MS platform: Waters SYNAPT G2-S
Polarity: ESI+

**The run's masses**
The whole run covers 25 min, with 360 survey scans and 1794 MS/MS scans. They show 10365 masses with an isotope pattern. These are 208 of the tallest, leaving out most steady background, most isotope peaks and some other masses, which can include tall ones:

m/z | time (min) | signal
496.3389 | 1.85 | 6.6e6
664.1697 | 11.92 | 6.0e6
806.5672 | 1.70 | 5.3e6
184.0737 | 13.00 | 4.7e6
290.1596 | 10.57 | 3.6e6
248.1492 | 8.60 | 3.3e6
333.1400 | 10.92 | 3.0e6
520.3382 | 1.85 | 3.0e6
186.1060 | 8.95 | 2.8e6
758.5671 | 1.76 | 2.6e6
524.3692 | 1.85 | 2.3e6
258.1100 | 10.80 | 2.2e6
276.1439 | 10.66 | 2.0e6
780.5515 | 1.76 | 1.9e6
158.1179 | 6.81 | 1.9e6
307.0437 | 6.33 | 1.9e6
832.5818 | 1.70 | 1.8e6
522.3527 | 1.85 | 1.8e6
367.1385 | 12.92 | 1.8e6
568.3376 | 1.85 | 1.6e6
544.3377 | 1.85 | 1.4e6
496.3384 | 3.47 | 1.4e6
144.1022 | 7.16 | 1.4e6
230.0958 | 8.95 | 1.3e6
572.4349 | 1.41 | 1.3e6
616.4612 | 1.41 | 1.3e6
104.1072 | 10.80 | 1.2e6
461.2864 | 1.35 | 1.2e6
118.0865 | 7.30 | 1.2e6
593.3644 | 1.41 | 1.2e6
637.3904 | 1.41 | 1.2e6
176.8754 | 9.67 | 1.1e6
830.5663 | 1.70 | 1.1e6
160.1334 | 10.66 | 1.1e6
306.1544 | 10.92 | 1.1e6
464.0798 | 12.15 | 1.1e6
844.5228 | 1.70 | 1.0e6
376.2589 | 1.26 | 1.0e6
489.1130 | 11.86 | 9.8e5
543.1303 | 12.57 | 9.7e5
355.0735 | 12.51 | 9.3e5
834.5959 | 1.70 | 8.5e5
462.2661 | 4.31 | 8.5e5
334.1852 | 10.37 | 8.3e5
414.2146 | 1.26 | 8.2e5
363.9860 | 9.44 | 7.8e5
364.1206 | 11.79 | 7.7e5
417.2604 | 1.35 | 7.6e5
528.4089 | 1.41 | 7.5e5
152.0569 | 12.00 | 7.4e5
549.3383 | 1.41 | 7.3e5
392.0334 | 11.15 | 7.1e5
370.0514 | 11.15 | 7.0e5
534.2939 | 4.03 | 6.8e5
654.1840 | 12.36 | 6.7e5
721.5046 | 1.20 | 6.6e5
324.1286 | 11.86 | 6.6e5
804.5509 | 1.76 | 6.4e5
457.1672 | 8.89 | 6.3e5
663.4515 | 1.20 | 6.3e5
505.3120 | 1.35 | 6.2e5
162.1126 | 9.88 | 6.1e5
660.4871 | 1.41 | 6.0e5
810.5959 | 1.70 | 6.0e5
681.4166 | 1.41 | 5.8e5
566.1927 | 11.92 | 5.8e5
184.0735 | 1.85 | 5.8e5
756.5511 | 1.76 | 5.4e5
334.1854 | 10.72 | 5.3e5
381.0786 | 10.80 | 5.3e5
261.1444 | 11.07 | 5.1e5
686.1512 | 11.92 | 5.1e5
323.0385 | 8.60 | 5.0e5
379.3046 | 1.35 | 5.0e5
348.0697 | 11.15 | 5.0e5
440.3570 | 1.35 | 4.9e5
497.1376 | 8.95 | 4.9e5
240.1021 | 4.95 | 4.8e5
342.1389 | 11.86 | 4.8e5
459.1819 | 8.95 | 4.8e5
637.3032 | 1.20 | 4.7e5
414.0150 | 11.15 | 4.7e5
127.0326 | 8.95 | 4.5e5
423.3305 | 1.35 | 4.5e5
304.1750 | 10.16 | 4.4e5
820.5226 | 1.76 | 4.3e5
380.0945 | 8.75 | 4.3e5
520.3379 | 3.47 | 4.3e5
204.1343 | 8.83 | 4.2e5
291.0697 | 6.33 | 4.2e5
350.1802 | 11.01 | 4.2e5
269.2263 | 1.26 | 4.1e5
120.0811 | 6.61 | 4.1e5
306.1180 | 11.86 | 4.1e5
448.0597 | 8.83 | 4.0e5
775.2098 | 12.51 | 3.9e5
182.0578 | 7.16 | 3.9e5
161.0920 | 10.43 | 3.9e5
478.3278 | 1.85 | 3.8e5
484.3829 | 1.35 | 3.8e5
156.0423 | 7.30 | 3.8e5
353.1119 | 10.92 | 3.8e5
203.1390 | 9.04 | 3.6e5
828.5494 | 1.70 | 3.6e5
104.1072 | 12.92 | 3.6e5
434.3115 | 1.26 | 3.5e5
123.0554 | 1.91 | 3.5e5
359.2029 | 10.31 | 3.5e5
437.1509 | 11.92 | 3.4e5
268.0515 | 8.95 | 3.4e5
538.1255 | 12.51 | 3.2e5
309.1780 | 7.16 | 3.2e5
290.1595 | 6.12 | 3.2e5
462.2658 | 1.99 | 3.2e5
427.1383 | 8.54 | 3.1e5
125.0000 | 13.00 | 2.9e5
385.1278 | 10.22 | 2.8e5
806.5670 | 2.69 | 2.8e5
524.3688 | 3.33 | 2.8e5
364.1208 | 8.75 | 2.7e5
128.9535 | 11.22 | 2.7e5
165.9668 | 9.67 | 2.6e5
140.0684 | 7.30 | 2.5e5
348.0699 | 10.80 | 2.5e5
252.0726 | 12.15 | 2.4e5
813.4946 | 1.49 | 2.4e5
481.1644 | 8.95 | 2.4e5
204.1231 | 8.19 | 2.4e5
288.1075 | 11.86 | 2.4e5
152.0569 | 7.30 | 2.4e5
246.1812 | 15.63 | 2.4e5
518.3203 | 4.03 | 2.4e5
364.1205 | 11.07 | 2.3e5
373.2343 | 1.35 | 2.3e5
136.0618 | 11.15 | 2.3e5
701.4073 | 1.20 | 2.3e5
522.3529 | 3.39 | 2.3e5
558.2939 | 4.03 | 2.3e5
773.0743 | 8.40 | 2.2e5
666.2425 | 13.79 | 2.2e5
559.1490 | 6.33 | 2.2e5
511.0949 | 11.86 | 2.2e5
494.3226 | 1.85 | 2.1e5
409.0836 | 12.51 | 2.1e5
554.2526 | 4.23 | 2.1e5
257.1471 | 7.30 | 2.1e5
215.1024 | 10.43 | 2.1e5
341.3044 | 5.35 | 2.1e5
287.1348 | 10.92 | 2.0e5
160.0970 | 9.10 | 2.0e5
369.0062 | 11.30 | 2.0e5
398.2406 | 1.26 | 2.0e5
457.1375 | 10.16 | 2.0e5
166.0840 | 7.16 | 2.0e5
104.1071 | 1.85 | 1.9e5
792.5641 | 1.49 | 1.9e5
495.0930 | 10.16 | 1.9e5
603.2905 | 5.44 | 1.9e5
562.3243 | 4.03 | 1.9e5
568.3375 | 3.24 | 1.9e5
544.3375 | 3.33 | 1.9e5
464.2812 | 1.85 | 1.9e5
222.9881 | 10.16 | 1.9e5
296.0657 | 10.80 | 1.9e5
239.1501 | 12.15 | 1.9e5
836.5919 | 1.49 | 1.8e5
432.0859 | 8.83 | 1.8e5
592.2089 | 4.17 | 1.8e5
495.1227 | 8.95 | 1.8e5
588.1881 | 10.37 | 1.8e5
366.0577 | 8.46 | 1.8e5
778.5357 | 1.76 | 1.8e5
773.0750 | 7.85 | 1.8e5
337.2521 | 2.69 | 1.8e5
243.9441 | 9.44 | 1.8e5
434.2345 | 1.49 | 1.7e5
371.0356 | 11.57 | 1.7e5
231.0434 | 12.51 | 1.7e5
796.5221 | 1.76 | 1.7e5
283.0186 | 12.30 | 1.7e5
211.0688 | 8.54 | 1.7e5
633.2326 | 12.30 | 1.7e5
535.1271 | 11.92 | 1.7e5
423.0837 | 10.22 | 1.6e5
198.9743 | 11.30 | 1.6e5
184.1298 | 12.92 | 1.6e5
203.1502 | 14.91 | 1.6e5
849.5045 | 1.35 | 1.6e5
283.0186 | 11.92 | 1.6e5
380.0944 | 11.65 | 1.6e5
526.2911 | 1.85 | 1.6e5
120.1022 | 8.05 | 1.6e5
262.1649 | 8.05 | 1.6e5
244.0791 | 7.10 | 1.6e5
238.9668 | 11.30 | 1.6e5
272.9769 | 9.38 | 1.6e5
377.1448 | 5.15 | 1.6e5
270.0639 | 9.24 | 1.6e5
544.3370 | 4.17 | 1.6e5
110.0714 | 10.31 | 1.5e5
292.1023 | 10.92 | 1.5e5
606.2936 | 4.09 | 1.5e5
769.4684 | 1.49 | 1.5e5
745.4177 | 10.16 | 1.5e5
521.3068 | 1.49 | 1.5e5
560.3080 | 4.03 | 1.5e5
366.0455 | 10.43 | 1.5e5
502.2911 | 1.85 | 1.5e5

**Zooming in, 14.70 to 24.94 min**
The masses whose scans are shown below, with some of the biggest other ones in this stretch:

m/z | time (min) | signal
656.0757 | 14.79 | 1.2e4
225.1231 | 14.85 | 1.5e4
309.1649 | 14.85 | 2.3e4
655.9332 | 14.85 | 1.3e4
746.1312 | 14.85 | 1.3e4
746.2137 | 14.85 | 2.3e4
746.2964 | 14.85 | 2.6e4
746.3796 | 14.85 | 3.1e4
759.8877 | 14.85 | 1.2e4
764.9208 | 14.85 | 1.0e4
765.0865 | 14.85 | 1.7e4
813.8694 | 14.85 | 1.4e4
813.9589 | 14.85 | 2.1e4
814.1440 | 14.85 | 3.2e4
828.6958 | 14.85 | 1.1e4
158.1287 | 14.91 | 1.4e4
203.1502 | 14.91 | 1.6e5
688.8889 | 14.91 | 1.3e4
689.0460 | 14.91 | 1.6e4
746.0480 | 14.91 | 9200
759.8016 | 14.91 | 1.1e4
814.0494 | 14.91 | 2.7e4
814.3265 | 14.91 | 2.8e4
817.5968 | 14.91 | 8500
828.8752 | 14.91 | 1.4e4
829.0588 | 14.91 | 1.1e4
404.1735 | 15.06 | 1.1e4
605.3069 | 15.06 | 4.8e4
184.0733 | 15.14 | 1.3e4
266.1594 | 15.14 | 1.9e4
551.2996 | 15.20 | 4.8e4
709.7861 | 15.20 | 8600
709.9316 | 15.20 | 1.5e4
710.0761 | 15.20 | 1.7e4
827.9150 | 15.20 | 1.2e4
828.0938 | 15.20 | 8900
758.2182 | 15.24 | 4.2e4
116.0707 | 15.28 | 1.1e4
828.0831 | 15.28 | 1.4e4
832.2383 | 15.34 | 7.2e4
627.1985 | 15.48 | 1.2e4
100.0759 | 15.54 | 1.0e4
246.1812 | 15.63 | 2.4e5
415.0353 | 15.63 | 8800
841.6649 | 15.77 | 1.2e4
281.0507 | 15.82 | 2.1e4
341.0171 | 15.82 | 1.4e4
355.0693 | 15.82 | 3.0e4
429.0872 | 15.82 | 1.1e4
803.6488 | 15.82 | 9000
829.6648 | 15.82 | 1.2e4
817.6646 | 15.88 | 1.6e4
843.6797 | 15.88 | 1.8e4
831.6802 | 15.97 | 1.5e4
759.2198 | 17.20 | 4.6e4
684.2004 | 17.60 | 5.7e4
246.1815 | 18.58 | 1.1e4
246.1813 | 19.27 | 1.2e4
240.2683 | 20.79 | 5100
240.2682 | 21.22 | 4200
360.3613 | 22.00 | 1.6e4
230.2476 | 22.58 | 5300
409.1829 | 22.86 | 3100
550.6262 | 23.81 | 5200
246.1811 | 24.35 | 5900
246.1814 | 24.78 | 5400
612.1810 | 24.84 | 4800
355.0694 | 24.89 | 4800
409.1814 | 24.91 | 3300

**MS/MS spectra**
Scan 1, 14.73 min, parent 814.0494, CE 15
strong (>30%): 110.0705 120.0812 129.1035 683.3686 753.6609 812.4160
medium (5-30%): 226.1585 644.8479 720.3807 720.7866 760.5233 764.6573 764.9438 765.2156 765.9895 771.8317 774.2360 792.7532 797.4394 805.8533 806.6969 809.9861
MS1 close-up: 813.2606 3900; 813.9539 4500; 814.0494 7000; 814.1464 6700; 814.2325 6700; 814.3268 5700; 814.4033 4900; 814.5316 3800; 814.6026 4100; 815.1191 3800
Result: Low-mass fragments fit 129.1035 C6H13N2O+, 120.0812 C8H10N+. Possible markers: 120.0812 (phenylalanine immonium). The spectrum may be mixed.

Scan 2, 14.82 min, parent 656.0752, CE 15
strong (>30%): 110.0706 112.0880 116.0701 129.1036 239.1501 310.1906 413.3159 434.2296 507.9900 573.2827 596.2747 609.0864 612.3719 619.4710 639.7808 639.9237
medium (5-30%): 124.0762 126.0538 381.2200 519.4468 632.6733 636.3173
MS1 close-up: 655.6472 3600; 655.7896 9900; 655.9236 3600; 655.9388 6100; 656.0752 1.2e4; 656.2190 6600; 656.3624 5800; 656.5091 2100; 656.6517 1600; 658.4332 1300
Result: Low-mass fragments fit 116.0701 C5H10NO2+. The spectrum may be mixed.

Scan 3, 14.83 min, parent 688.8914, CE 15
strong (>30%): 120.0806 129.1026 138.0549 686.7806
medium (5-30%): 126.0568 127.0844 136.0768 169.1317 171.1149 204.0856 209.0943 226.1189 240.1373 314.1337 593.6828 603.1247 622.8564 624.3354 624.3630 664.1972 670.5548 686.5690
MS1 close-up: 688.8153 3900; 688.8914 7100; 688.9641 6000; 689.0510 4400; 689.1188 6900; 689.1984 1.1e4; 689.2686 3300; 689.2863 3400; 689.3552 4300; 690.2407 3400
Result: Low-mass fragments fit 136.0768 C8H10NO+, 120.0806 C8H10N+. Possible markers: 136.0768 (tyrosine immonium), 120.0806 (phenylalanine immonium). The spectrum may be mixed.

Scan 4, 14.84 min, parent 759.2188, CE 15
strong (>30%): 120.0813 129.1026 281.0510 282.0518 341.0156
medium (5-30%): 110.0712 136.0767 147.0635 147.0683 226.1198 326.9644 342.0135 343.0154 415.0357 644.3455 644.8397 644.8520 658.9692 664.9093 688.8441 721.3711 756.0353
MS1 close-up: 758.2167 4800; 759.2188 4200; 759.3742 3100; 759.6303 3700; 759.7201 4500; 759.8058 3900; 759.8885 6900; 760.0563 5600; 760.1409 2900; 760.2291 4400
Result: Low-mass fragments fit 136.0767 C8H10NO+, 120.0813 C8H10N+. Possible markers: 136.0767 (tyrosine immonium), 120.0813 (phenylalanine immonium). The spectrum may be mixed.

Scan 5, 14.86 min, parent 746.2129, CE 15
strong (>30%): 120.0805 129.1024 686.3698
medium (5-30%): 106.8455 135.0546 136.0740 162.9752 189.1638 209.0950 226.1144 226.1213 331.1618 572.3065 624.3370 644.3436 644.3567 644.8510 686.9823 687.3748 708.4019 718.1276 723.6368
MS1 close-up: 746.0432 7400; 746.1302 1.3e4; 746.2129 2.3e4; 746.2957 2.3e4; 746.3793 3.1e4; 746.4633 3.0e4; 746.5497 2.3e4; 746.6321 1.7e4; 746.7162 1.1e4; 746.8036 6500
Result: Reads as multiply charged ion. This ion alone may not settle the call. Estimated probability 0.90. The spectrum may be mixed.

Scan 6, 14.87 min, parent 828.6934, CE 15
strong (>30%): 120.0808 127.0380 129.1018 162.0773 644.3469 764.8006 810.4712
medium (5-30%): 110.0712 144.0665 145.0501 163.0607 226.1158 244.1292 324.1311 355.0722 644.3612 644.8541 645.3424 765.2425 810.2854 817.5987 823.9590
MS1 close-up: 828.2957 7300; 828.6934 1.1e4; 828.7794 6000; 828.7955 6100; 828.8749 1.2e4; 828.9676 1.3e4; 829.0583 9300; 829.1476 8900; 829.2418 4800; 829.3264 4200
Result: Low-mass fragments fit 144.0665 C6H10NO3+, 120.0808 C8H10N+. Possible markers: 120.0808 (phenylalanine immonium). The spectrum may be mixed.

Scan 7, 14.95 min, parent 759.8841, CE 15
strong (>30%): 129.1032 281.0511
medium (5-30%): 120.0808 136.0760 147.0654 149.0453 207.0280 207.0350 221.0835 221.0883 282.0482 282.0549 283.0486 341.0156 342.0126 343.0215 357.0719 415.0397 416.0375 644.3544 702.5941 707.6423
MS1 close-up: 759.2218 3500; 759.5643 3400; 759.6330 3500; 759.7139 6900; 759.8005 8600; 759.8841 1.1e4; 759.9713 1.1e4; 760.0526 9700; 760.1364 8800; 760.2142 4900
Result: Low-mass fragments fit 129.1032 C6H13N2O+, 120.0808 C8H10N+. Possible markers: 120.0808 (phenylalanine immonium). The spectrum may be mixed.

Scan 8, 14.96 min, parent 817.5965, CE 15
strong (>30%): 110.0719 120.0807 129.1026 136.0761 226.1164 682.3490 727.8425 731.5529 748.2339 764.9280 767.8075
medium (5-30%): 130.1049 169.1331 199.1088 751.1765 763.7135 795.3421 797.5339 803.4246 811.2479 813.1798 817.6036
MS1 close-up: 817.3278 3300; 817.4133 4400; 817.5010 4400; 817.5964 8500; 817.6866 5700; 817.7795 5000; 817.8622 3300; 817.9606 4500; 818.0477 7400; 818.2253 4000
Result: Low-mass fragments fit 120.0807 C8H10N+. Possible markers: 120.0807 (phenylalanine immonium). The spectrum may be mixed.

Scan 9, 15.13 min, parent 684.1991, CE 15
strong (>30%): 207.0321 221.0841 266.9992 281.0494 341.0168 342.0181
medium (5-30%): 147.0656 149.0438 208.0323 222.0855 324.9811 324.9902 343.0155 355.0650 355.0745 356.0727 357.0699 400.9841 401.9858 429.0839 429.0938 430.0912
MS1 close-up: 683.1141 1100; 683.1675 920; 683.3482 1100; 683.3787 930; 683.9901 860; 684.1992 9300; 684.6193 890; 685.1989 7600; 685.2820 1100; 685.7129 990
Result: Reads as siloxane background ion. Estimated probability 0.95. The spectrum may be mixed.

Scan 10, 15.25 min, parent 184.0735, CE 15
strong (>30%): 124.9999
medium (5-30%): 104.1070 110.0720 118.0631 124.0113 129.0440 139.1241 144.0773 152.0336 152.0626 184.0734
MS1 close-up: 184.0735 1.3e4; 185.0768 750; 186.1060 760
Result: Ion formula probably C5H15NO4P+. Estimated probability 0.66.
Peak formulas, by exact mass:
  104.1070: C5H14NO+ (loss of HPO3)
  124.9999: C2H6O4P+ (loss of C3H9N)
  184.0734: precursor

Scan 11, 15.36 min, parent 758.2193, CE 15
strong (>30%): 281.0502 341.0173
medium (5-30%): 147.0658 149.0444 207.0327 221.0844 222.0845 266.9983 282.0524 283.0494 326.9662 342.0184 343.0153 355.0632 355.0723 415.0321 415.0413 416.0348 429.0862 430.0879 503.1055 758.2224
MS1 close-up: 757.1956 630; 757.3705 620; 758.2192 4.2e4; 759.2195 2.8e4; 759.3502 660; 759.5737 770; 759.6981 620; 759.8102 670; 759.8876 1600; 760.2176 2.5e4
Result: Reads as siloxane background ion. Estimated probability 0.95.

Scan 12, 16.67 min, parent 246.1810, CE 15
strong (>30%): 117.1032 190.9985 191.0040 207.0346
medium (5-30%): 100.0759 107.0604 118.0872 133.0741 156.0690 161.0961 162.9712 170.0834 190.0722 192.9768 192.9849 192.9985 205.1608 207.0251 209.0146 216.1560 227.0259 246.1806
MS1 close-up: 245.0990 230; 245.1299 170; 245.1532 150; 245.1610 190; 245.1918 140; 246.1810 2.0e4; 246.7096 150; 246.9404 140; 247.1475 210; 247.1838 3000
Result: Low-mass fragments fit 118.0872 C5H12NO2+, 117.1032 C5H13N2O+.

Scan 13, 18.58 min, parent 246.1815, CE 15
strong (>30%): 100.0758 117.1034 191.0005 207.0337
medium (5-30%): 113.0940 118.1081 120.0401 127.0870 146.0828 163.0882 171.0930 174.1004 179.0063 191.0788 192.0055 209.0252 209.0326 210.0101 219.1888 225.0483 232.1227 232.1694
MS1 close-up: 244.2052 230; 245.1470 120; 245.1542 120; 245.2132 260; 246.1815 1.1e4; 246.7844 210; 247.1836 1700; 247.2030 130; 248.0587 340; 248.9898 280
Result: Low-mass fragments fit 117.1034 C5H13N2O+.

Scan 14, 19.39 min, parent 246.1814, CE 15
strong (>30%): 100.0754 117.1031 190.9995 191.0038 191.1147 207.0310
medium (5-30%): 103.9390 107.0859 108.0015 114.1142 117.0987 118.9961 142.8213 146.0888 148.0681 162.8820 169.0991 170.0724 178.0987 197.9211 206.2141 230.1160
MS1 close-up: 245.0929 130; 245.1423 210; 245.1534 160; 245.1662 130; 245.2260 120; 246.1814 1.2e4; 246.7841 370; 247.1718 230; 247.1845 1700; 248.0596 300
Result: Low-mass fragments fit 117.1031 C5H13N2O+, 107.0859 C8H11+.

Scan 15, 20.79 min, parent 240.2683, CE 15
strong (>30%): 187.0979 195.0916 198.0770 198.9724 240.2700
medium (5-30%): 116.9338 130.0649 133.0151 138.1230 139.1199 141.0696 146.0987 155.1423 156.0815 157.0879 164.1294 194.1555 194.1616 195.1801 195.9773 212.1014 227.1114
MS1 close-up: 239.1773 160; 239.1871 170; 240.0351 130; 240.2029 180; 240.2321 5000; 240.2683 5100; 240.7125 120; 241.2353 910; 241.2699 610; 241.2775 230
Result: No annotation. The spectrum may be mixed.

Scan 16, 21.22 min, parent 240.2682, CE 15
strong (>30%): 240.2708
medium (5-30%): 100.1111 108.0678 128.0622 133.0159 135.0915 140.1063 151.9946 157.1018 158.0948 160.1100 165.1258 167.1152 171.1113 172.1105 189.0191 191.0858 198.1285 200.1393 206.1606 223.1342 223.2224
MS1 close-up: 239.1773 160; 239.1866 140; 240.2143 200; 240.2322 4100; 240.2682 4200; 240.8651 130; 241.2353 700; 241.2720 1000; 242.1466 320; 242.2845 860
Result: Ion formula probably C16H34N+. May be an in-source fragment. Some main peaks are unassigned, so the spectrum may be mixed. The spectrum may be mixed.

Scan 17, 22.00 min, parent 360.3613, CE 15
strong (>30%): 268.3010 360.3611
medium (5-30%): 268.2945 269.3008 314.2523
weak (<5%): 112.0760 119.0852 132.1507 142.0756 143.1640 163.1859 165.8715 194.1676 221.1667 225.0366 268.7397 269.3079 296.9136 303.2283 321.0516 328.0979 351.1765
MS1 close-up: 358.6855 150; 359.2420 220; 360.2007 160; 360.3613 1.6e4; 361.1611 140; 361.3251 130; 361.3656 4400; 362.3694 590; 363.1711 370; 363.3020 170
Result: [M]+ of C25H46N; a weak lead is Cetalkonium, CCCCCCCCCCCCCCCC[N+](C)(C)Cc1ccccc1 or something close to it. Estimated probability 0.56. Class: Benzene and substituted derivatives.
Peak formulas, by exact mass:
  119.0852: C9H11+
  268.3010: C18H38N+ (loss of C7H8)
  360.3611: precursor
Possible structures for C25H46N [M]+ (probability):
  0.35 Cetalkonium, CCCCCCCCCCCCCCCC[N+](C)(C)Cc1ccccc1
  0.65 something else

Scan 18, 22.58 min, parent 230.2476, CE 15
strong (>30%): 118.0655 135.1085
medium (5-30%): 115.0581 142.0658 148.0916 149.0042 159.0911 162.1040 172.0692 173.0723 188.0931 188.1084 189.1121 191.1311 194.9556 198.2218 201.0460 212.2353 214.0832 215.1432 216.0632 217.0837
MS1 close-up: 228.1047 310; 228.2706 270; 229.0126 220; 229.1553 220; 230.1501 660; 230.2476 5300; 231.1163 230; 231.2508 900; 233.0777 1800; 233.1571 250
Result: Ion formula probably C14H32NO+. Some main peaks are unassigned, so the spectrum may be mixed.

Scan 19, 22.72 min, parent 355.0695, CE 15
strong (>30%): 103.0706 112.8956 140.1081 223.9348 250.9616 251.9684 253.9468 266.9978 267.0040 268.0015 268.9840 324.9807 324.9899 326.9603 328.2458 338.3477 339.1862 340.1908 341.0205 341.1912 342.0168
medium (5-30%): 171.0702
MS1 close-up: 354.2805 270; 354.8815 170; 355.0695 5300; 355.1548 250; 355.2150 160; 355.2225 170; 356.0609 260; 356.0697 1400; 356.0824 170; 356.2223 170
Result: Low-mass fragments fit 140.1081 C8H14NO+.

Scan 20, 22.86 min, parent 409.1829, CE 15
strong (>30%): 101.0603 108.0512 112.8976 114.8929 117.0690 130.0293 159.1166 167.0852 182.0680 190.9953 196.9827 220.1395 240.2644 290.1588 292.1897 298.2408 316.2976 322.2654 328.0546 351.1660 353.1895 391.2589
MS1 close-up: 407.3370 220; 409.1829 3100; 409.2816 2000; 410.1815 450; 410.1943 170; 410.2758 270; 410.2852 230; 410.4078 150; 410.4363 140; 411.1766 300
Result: Low-mass fragments fit 159.1166 C12H15+, 101.0603 C5H9O2+. The spectrum may be mixed.

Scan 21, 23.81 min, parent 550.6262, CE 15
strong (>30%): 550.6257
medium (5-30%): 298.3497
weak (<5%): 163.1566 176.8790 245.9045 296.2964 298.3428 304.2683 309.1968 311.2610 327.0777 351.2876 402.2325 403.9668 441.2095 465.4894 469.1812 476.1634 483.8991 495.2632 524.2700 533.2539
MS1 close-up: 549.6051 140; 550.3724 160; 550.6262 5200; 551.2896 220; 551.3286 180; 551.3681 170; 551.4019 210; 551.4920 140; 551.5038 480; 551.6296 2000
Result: Ion formula probably C38H80N+.

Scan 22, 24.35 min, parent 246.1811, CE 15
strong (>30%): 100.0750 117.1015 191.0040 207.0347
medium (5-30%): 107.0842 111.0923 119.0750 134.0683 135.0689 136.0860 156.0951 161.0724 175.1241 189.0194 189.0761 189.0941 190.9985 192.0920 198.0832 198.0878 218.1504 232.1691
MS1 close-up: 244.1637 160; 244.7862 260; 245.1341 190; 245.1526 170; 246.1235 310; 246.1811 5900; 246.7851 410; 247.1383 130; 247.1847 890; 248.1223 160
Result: Losses from the precursor: C2H4 to 218.1504. Low-mass fragments fit 117.1015 C5H13N2O+, 111.0923 C6H11N2+.

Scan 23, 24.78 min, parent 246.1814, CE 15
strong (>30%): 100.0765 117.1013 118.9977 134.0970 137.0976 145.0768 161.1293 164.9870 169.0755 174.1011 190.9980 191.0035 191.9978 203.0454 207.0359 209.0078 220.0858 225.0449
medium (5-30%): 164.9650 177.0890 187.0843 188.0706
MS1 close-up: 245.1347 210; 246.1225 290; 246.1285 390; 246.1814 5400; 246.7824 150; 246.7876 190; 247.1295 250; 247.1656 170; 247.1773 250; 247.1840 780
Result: Low-mass fragments fit 117.1013 C5H13N2O+, 100.0765 C5H10NO+.

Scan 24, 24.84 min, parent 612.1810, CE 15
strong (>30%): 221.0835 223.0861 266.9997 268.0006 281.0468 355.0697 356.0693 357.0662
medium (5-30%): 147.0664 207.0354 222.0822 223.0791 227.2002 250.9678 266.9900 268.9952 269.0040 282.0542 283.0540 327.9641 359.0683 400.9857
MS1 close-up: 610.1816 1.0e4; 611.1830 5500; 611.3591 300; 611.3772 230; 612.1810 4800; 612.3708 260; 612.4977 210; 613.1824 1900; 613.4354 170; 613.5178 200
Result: Reads as siloxane background ion. A better scan would help confirm this. Estimated probability 0.93.

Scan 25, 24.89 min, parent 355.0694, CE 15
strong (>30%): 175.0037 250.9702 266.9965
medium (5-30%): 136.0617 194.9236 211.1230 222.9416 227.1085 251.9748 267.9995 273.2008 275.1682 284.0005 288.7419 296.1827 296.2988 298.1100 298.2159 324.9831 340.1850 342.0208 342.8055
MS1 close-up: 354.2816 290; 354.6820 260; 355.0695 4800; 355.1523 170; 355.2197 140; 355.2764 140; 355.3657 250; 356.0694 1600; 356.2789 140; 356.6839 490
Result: No confident match or formula.

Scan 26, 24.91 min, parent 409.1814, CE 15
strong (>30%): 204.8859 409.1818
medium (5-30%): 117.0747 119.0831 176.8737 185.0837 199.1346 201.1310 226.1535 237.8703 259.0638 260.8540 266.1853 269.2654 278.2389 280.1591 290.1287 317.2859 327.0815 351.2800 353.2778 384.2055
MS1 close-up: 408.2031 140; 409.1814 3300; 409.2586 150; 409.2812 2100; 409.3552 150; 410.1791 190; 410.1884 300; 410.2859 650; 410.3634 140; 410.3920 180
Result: Unknown. The spectrum may be mixed.

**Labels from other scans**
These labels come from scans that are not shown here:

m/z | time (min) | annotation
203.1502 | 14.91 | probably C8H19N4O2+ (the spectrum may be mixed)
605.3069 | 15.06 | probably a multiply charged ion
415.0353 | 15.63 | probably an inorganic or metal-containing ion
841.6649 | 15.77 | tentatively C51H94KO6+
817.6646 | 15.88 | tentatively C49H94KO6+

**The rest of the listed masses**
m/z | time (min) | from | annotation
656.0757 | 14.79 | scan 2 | unassigned
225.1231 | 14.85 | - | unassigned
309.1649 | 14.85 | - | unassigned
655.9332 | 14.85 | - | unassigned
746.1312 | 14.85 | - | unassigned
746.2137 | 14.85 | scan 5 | probably a multiply charged ion
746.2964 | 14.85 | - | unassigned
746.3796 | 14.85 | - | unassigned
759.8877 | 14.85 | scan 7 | unassigned
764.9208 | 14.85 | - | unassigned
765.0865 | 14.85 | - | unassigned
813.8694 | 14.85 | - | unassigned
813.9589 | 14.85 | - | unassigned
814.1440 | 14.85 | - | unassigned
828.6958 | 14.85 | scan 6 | unassigned
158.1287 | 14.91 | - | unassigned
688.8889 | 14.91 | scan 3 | unassigned
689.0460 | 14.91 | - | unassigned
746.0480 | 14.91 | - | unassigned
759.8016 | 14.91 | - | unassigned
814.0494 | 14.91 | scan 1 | unassigned
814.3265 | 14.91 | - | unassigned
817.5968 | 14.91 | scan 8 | unassigned
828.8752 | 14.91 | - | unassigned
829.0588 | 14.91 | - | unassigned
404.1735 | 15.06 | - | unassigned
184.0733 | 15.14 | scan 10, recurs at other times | tentatively C5H15NO4P+ (perhaps background, or a peak's tail)
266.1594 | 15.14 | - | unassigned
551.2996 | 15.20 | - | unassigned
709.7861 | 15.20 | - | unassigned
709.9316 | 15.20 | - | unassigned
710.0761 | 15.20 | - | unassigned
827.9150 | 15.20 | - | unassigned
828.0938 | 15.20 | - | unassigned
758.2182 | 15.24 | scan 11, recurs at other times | probably a siloxane background ion (perhaps background, or a peak's tail)
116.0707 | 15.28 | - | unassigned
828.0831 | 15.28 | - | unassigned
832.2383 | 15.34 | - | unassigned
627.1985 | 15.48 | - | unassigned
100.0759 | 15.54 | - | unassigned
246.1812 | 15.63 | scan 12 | unassigned
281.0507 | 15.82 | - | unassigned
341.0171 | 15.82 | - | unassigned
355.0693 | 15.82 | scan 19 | unassigned
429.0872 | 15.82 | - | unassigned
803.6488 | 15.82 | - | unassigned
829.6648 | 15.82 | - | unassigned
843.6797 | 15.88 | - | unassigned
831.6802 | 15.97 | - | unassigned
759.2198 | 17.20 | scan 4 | unassigned
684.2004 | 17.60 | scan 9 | probably a siloxane background ion
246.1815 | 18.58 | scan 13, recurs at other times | unassigned (perhaps background, or a peak's tail)
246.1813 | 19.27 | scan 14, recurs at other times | unassigned (perhaps background, or a peak's tail)
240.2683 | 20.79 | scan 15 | unassigned
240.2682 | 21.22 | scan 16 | tentatively C16H34N+ (the spectrum may be mixed)
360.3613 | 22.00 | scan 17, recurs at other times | tentatively Cetalkonium or an isomer, C25H46N [M]+, usually a lab contaminant (perhaps background, or a peak's tail)
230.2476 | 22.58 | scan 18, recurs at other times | tentatively C14H32NO+ (the spectrum may be mixed) (perhaps background, or a peak's tail)
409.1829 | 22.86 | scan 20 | unassigned
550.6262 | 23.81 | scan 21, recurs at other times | tentatively C38H80N+ (perhaps background, or a peak's tail)
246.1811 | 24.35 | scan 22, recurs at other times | unassigned (perhaps background, or a peak's tail)
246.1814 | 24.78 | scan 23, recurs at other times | unassigned (perhaps background, or a peak's tail)
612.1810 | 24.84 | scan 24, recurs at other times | probably a siloxane background ion (perhaps background, or a peak's tail)
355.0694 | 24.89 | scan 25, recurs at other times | unassigned (perhaps background, or a peak's tail)
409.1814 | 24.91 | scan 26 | unassigned